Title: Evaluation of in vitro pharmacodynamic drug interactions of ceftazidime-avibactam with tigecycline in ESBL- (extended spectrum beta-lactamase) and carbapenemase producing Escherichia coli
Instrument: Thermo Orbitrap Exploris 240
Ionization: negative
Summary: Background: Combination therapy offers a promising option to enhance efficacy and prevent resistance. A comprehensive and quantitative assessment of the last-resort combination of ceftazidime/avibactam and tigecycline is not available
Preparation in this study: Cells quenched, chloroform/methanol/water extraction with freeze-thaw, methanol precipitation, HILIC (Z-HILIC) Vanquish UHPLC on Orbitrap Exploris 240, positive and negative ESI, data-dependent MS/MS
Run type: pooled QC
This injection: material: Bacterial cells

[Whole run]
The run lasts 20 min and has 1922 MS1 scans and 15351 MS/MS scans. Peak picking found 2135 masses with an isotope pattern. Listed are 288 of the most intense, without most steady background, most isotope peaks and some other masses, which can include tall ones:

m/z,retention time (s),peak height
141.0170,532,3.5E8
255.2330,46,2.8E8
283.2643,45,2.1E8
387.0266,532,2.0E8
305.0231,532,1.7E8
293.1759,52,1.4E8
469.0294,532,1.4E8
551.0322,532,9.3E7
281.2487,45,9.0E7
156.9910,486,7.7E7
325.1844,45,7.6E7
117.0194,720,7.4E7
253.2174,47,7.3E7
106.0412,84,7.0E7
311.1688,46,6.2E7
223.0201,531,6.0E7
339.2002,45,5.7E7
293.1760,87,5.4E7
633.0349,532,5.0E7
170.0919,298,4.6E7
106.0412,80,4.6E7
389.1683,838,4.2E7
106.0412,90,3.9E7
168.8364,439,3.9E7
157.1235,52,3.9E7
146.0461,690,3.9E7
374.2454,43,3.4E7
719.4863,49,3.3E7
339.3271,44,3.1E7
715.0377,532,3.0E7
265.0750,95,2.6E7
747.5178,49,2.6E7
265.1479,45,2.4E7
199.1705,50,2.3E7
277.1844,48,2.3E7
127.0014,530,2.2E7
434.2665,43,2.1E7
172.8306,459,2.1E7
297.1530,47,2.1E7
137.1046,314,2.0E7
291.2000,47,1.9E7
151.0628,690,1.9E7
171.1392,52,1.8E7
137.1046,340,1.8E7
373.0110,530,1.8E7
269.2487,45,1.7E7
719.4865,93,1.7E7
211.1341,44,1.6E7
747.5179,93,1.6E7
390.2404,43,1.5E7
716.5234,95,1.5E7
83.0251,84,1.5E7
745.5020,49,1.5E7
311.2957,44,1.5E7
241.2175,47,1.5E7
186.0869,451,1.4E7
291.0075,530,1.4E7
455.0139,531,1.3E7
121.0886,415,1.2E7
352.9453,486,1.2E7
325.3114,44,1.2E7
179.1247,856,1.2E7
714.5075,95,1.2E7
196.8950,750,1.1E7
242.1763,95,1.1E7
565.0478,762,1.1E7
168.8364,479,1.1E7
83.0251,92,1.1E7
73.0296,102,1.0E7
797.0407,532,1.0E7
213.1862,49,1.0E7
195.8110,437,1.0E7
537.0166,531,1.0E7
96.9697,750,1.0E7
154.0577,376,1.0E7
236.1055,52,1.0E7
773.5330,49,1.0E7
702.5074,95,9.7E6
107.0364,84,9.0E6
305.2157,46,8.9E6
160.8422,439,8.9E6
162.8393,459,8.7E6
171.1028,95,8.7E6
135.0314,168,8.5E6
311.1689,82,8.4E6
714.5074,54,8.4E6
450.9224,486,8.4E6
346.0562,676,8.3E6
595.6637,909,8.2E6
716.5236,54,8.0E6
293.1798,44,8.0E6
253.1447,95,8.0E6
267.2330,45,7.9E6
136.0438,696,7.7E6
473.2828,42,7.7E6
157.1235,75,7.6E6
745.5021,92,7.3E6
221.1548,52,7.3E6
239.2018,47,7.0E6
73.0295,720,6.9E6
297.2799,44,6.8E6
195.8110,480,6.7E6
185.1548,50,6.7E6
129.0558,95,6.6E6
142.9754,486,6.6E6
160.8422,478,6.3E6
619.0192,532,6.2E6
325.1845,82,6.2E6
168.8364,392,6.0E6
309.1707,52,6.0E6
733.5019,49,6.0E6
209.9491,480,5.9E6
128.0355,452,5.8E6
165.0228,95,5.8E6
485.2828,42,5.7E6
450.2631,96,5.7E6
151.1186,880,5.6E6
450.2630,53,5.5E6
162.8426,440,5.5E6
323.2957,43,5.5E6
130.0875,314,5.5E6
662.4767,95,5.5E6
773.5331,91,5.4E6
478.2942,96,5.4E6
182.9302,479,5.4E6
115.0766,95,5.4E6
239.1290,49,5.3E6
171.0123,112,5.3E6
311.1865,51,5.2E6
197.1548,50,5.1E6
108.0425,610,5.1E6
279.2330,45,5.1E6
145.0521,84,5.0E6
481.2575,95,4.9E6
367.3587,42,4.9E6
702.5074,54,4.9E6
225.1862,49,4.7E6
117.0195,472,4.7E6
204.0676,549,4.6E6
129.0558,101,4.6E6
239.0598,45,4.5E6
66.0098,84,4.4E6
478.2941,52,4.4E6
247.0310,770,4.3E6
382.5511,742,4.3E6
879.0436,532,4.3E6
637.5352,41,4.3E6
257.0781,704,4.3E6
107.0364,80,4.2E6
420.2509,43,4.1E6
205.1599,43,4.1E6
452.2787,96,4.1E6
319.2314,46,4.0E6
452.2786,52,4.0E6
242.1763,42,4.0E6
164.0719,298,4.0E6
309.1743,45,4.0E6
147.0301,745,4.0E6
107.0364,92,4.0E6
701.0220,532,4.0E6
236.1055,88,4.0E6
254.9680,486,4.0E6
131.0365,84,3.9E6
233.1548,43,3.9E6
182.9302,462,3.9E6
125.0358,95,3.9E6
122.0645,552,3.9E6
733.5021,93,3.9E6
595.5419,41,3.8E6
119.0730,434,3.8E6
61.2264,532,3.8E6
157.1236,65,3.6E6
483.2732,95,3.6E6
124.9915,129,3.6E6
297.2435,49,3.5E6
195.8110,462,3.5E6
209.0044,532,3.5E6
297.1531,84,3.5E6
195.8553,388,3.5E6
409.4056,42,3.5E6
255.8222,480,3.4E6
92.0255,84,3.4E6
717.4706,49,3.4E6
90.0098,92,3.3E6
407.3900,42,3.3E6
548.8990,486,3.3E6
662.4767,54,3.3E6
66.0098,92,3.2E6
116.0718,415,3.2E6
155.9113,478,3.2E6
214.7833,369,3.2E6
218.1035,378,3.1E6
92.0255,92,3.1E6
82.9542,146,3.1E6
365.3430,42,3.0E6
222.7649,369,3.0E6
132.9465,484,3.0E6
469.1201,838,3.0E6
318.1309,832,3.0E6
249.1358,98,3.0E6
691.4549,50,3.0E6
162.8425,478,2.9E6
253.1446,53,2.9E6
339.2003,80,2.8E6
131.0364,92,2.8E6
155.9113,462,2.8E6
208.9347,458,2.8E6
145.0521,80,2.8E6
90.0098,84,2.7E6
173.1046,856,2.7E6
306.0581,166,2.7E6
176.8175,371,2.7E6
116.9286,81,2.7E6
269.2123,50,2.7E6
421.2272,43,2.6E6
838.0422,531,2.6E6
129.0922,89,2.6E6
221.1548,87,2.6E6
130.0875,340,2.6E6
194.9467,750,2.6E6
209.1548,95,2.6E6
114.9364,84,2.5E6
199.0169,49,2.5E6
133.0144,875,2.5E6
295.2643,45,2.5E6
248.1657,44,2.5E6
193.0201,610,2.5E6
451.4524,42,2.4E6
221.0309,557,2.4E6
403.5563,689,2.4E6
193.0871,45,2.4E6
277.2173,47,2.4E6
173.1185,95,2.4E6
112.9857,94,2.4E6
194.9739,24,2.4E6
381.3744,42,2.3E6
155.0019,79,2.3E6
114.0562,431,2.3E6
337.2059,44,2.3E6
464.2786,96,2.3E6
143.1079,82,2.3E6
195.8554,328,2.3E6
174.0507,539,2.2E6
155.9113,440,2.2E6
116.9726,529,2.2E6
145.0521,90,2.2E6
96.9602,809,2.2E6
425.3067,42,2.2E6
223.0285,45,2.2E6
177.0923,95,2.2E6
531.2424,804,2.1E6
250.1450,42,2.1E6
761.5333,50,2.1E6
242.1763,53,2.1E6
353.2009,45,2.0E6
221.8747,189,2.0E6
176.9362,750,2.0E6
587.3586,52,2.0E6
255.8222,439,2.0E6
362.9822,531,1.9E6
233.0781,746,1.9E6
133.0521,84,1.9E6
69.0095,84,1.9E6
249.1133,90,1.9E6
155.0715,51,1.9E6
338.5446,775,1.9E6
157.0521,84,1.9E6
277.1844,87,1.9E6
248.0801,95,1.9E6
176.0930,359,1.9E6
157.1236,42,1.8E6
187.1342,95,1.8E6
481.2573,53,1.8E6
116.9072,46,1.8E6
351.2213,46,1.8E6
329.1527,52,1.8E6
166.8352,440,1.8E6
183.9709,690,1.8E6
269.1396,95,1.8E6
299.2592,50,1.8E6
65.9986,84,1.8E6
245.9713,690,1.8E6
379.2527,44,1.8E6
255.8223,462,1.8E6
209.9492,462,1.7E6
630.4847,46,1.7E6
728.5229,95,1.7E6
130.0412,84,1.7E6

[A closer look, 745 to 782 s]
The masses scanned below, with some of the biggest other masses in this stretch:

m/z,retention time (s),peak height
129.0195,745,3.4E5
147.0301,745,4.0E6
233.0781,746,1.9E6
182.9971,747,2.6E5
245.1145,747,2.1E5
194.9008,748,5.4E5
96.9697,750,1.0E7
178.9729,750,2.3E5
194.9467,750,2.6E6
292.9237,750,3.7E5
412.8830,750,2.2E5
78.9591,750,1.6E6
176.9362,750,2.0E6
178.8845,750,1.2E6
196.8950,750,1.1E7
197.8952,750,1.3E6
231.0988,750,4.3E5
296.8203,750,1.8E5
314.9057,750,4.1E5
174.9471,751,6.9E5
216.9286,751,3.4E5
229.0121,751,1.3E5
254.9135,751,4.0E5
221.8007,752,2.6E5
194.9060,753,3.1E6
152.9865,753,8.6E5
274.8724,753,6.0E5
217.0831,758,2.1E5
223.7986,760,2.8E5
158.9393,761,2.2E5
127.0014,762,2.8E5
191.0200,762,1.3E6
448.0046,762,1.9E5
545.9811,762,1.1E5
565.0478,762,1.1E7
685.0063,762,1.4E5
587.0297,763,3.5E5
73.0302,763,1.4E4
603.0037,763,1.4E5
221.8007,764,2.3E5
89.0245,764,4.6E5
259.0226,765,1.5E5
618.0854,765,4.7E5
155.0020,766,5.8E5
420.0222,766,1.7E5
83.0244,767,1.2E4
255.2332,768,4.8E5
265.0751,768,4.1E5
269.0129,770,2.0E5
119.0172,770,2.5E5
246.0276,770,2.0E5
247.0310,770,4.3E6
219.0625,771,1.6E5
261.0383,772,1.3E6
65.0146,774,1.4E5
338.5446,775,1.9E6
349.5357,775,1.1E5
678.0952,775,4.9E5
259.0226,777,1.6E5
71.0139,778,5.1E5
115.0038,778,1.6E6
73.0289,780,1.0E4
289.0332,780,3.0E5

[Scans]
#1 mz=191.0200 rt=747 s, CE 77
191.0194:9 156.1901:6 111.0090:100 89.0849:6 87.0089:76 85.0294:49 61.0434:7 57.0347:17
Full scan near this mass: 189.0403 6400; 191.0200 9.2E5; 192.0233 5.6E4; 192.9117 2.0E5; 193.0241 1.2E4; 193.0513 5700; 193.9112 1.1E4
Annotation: Tentatively Citric acid, O=C(O)CC(O)(CC(=O)O)C(=O)O (C6H8O7, [M-H]-). (p = 0.51). Likely class: Carboxylic acids and derivatives.
Candidates for C6H8O7 [M-H]-, with the chance of each: Citric acid, O=C(O)CC(O)(CC(=O)O)C(=O)O: 0.51; something else: 0.49
Fragment ions: 57.0347 = C3H5O-; 85.0294 = C4H5O2-; 87.0089 = C3H3O3-; 111.0090 = C5H3O3- loss of CH4O4; 191.0194 = precursor

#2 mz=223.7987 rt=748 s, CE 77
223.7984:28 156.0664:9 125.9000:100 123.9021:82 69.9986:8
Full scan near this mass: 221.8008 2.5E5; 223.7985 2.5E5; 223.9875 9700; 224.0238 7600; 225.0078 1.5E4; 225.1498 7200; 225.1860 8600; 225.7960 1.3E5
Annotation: Likely inorganic or metal-containing ion. (p = 0.65)

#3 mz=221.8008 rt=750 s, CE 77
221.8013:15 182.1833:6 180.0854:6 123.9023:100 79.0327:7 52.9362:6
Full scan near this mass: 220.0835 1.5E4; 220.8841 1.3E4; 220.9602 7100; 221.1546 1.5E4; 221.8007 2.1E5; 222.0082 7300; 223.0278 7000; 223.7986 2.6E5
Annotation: Likely inorganic or metal-containing ion. (p = 0.65)

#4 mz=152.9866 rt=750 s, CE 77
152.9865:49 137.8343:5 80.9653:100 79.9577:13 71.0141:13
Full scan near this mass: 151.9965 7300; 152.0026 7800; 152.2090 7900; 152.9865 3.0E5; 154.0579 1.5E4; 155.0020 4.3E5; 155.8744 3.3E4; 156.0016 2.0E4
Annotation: Tentatively 3-Sulfopropanoic acid, O=C(O)CCS(=O)(=O)O (C3H6O5S, [M-H]-). (p = 0.58).
Candidates for C3H6O5S [M-H]-, with the chance of each: 3-Sulfopropanoic acid, O=C(O)CCS(=O)(=O)O: 0.58; 3-hydroxy-2-oxopropane-1-sulfonic acid, O=C(CO)CS(=O)(=O)O: 0.05; something else: 0.37
Fragment ions: 71.0141 = C3H3O2- loss of H2O3S; 80.9653 = HO3S- loss of C3H4O2; 152.9865 = precursor

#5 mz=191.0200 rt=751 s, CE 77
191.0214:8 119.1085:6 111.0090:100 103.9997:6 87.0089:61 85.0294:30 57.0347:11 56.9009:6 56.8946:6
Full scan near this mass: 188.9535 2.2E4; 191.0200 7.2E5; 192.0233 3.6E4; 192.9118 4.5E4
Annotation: Tentatively Citric acid, O=C(O)CC(O)(CC(=O)O)C(=O)O (C6H8O7, [M-H]-). (p = 0.51). Likely class: Carboxylic acids and derivatives.
Candidates for C6H8O7 [M-H]-, with the chance of each: Citric acid, O=C(O)CC(O)(CC(=O)O)C(=O)O: 0.51; something else: 0.49
Fragment ions: 57.0347 = C3H5O-; 85.0294 = C4H5O2-; 87.0089 = C3H3O3-; 111.0090 = C5H3O3- loss of CH4O4; 191.0214 = precursor

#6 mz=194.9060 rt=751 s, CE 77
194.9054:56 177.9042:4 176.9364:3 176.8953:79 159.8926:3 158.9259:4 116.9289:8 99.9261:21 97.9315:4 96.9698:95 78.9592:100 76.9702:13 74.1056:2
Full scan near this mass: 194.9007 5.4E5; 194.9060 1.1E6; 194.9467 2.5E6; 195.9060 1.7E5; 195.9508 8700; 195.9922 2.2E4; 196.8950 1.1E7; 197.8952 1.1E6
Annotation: Likely inorganic or metal-containing ion. (p = 0.80) The spectrum may be mixed.

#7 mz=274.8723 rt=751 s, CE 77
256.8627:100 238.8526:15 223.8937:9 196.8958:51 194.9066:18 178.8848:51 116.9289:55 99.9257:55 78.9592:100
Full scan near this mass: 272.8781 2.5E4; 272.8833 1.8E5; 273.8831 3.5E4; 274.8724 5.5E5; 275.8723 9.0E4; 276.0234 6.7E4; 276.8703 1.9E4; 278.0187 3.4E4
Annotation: Likely inorganic or metal-containing ion. (p = 0.80)

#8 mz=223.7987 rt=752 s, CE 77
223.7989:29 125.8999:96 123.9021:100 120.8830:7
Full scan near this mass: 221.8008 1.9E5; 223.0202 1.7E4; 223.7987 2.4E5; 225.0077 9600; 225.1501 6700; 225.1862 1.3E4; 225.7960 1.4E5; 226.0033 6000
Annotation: Likely inorganic or metal-containing ion. A better scan would help confirm this. (p = 0.78)

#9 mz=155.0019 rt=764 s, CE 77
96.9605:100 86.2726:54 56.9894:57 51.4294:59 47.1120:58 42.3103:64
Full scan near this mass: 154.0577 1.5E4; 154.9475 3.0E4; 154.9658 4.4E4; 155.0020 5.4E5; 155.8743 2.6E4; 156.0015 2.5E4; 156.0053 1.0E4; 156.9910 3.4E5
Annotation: Composition C3H7O5S-; not identified further. A better scan would help confirm this. Some main peaks are unassigned, so the spectrum may be mixed.

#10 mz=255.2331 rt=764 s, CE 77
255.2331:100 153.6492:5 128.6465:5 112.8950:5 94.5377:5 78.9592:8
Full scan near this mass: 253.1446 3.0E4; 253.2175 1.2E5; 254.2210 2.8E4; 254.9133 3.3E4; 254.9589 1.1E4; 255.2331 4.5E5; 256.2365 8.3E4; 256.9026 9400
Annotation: Composition C16H31O2-; not identified further. A better scan would help confirm this.

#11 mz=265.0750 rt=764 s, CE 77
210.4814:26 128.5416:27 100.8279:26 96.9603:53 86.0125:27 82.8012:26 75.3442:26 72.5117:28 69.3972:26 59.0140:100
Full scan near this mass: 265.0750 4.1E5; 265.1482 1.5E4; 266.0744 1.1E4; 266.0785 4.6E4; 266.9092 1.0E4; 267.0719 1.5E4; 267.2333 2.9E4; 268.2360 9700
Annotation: Tentative composition C10H17O6S-. Some main peaks are unassigned, so the spectrum may be mixed.

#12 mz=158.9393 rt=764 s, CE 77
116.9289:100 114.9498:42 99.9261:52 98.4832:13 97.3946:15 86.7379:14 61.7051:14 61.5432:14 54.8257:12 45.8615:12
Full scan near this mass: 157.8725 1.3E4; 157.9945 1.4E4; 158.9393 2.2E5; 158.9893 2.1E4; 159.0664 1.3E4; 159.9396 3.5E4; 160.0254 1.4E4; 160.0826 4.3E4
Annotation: Likely metal adduct ion. (p = 0.82)

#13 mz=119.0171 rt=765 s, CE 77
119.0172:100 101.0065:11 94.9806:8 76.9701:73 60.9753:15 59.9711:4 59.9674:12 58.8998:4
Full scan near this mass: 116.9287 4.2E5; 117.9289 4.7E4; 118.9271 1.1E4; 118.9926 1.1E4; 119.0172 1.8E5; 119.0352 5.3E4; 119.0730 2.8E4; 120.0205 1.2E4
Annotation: Tentative composition C4H7O2S-. (p = 0.51).
Fragment ions: 60.9753 = CHOS- loss of C3H6O; 76.9701 = CHO2S- loss of C3H6; 101.0065 = C4H5OS- loss of H2O; 119.0172 = precursor

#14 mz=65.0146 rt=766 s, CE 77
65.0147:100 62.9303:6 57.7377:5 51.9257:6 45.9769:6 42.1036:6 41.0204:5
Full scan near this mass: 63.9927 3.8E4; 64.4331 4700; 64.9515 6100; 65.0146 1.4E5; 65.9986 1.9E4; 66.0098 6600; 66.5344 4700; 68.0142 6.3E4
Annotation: Likely formula C3H2N2 ([M-H]-, ion C3HN2-).

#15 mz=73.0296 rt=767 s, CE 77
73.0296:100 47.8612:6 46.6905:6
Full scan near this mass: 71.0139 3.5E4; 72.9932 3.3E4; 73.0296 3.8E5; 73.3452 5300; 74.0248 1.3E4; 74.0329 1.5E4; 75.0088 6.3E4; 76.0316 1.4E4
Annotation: Composition C3H5O2-; not identified further. A better scan would help confirm this.

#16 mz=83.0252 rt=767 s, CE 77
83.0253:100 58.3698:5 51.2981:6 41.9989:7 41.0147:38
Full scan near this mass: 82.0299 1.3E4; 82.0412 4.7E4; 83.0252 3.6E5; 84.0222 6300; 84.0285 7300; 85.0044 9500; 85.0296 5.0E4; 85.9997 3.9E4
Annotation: Likely formula C3H4N2O ([M-H]-, ion C3H3N2O-). (p = 0.98).
Candidates for C3H4N2O [M-H]-, with the chance of each: N-cyanoacetamide, CC(=O)NC#N: 0.35; something else: 0.65
Fragment ions: 41.9989 = CNO- loss of C2H3N; 83.0253 = precursor

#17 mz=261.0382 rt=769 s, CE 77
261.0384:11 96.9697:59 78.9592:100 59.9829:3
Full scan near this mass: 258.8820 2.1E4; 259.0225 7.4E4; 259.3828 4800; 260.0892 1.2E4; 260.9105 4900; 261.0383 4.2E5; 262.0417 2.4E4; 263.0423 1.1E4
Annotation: Tentatively Sorbitol-6-phosphate, O=P(O)(O)OCC(O)C(O)C(O)C(O)CO or a related isomer (C6H15O9P, [M-H]-). (p = 0.54).
Candidates for C6H15O9P [M-H]-, with the chance of each: Sorbitol-6-phosphate, O=P(O)(O)OCC(O)C(O)C(O)C(O)CO: 0.48; glucitol 3-phosphate, O=P(O)(O)OC(C(O)CO)C(O)C(O)CO: 0.05; something else: 0.47
Fragment ions: 78.9592 = O3P-; 96.9697 = H2O4P-; 261.0384 = precursor

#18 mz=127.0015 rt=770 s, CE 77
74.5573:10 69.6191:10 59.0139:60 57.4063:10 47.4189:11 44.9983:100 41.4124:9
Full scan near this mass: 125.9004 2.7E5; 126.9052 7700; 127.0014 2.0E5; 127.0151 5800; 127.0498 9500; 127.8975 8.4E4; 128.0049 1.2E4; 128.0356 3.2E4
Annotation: Likely salt cluster ion: C3H4O4Na-. (p = 0.97)

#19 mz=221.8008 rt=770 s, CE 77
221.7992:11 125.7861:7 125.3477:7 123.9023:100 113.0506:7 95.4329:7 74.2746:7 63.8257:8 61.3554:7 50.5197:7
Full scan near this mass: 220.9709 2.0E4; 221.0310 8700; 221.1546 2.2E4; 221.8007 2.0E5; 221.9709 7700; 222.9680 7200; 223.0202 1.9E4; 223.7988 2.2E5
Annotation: Likely inorganic or metal-containing ion. A better scan would help confirm this. (p = 0.78)

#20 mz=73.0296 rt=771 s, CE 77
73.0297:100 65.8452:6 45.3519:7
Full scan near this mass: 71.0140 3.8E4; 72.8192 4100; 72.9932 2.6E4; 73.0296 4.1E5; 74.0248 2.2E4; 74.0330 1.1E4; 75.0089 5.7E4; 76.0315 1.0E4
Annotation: Composition C3H5O2-; not identified further. A better scan would help confirm this.

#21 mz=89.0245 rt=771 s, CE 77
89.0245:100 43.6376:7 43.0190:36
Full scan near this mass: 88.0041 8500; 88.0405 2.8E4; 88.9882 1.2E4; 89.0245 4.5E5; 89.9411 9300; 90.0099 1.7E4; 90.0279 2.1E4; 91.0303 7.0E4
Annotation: Composition C3H5O3-; not identified further. A better scan would help confirm this. (p = 0.98).
Fragment ions: 43.0190 = C2H3O- loss of CH2O2; 89.0245 = precursor

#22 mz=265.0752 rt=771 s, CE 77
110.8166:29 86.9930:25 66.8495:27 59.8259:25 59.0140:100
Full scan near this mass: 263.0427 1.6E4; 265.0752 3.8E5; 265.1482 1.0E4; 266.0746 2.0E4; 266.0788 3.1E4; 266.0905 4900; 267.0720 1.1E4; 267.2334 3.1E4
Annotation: Composition C10H17O6S-; not identified further. A better scan would help confirm this. Some main peaks are unassigned, so the spectrum may be mixed.

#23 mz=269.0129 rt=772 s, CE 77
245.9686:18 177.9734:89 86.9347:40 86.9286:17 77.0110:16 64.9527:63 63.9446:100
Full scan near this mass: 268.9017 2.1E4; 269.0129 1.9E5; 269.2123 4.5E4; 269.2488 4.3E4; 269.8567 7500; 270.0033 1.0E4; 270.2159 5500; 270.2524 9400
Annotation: Likely inorganic or metal-containing ion. (p = 0.80)

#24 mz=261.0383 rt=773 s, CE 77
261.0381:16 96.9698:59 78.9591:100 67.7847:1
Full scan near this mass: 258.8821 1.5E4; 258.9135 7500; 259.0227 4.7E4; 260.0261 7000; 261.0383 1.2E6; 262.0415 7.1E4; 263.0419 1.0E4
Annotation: [M-H]- of C6H15O9P, probably Sorbitol-6-phosphate, O=P(O)(O)OCC(O)C(O)C(O)C(O)CO. (p = 0.79).
Candidates for C6H15O9P [M-H]-, with the chance of each: Sorbitol-6-phosphate, O=P(O)(O)OCC(O)C(O)C(O)C(O)CO: 0.79; something else: 0.21
Fragment ions: 78.9591 = O3P- metaphosphate; 96.9698 = H2O4P- dihydrogen phosphate; 261.0381 = precursor

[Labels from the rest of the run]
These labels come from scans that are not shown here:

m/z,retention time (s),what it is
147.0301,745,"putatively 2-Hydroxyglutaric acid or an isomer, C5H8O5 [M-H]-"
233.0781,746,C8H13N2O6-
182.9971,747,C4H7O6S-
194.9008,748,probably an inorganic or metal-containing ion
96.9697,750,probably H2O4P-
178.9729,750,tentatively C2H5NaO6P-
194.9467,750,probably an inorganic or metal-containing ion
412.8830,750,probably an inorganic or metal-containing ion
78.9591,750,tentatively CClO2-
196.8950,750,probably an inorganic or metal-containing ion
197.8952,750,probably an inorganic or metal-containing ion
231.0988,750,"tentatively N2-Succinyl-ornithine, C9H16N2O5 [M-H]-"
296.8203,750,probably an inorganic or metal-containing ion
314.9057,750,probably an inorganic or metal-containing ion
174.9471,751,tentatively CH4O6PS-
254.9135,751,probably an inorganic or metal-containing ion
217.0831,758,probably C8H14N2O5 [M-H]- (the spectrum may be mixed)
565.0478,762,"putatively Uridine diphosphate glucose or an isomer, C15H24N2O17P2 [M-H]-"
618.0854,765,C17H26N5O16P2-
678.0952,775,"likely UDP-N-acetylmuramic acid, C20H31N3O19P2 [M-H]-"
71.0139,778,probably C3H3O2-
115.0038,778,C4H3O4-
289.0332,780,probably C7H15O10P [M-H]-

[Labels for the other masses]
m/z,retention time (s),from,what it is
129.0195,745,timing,probably [M-H-H2O]- of the molecule that gives 147.0301 (putatively 2-Hydroxyglutaric acid or an isomer)
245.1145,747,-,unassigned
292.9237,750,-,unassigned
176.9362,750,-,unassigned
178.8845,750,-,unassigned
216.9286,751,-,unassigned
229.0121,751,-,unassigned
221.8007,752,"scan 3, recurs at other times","probably an inorganic or metal-containing ion (perhaps background, or a peak's tail)"
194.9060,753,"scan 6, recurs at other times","probably an inorganic or metal-containing ion (perhaps background, or a peak's tail)"
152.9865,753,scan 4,"tentatively 3-Sulfopropanoic acid, C3H6O5S [M-H]-"
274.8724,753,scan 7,probably an inorganic or metal-containing ion
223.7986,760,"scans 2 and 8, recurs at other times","probably an inorganic or metal-containing ion (perhaps background, or a peak's tail)"
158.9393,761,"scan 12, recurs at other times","probably a metal adduct ion (perhaps background, or a peak's tail)"
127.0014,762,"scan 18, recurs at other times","probably a salt cluster ion (perhaps background, or a peak's tail)"
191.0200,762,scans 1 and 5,"tentatively Citric acid, C6H8O7 [M-H]-"
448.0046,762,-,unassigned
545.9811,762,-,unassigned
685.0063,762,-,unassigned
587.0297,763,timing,probably [M+Na-2H]- of the molecule that gives 565.0478 (putatively Uridine diphosphate glucose or an isomer)
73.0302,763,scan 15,probably C3H5O2-
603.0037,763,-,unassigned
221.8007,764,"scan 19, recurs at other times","probably an inorganic or metal-containing ion (perhaps background, or a peak's tail)"
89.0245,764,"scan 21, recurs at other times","probably C3H5O3- (perhaps background, or a peak's tail)"
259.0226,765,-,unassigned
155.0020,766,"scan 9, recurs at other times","probably C3H7O5S- (the spectrum may be mixed) (perhaps background, or a peak's tail)"
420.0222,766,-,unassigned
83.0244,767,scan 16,probably C3H4N2O [M-H]-
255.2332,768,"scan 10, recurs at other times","probably C16H31O2- (perhaps background, or a peak's tail)"
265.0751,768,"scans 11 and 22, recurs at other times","tentatively C10H17O6S- (the spectrum may be mixed) (perhaps background, or a peak's tail)"
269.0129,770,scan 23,probably an inorganic or metal-containing ion
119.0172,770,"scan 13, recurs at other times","tentatively C4H7O2S- (perhaps background, or a peak's tail)"
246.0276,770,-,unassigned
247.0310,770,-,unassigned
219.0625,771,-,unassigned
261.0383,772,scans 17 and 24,"likely Sorbitol-6-phosphate, C6H15O9P [M-H]-"
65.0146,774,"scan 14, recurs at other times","probably C3H2N2 [M-H]- (perhaps background, or a peak's tail)"
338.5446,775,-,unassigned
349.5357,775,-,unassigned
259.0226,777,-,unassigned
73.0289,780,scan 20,probably C3H5O2-

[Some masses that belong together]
- At 745 s, 2 masses probably come from one molecule, putatively 2-Hydroxyglutaric acid or an isomer (C5H8O5): 147.0301 [M-H]- and 129.0195 [M-H-H2O]-.
- At 762 s, 2 masses probably come from one molecule, putatively Uridine diphosphate glucose or an isomer (C15H24N2O17P2): 565.0478 [M-H]- and 587.0297 [M+Na-2H]-.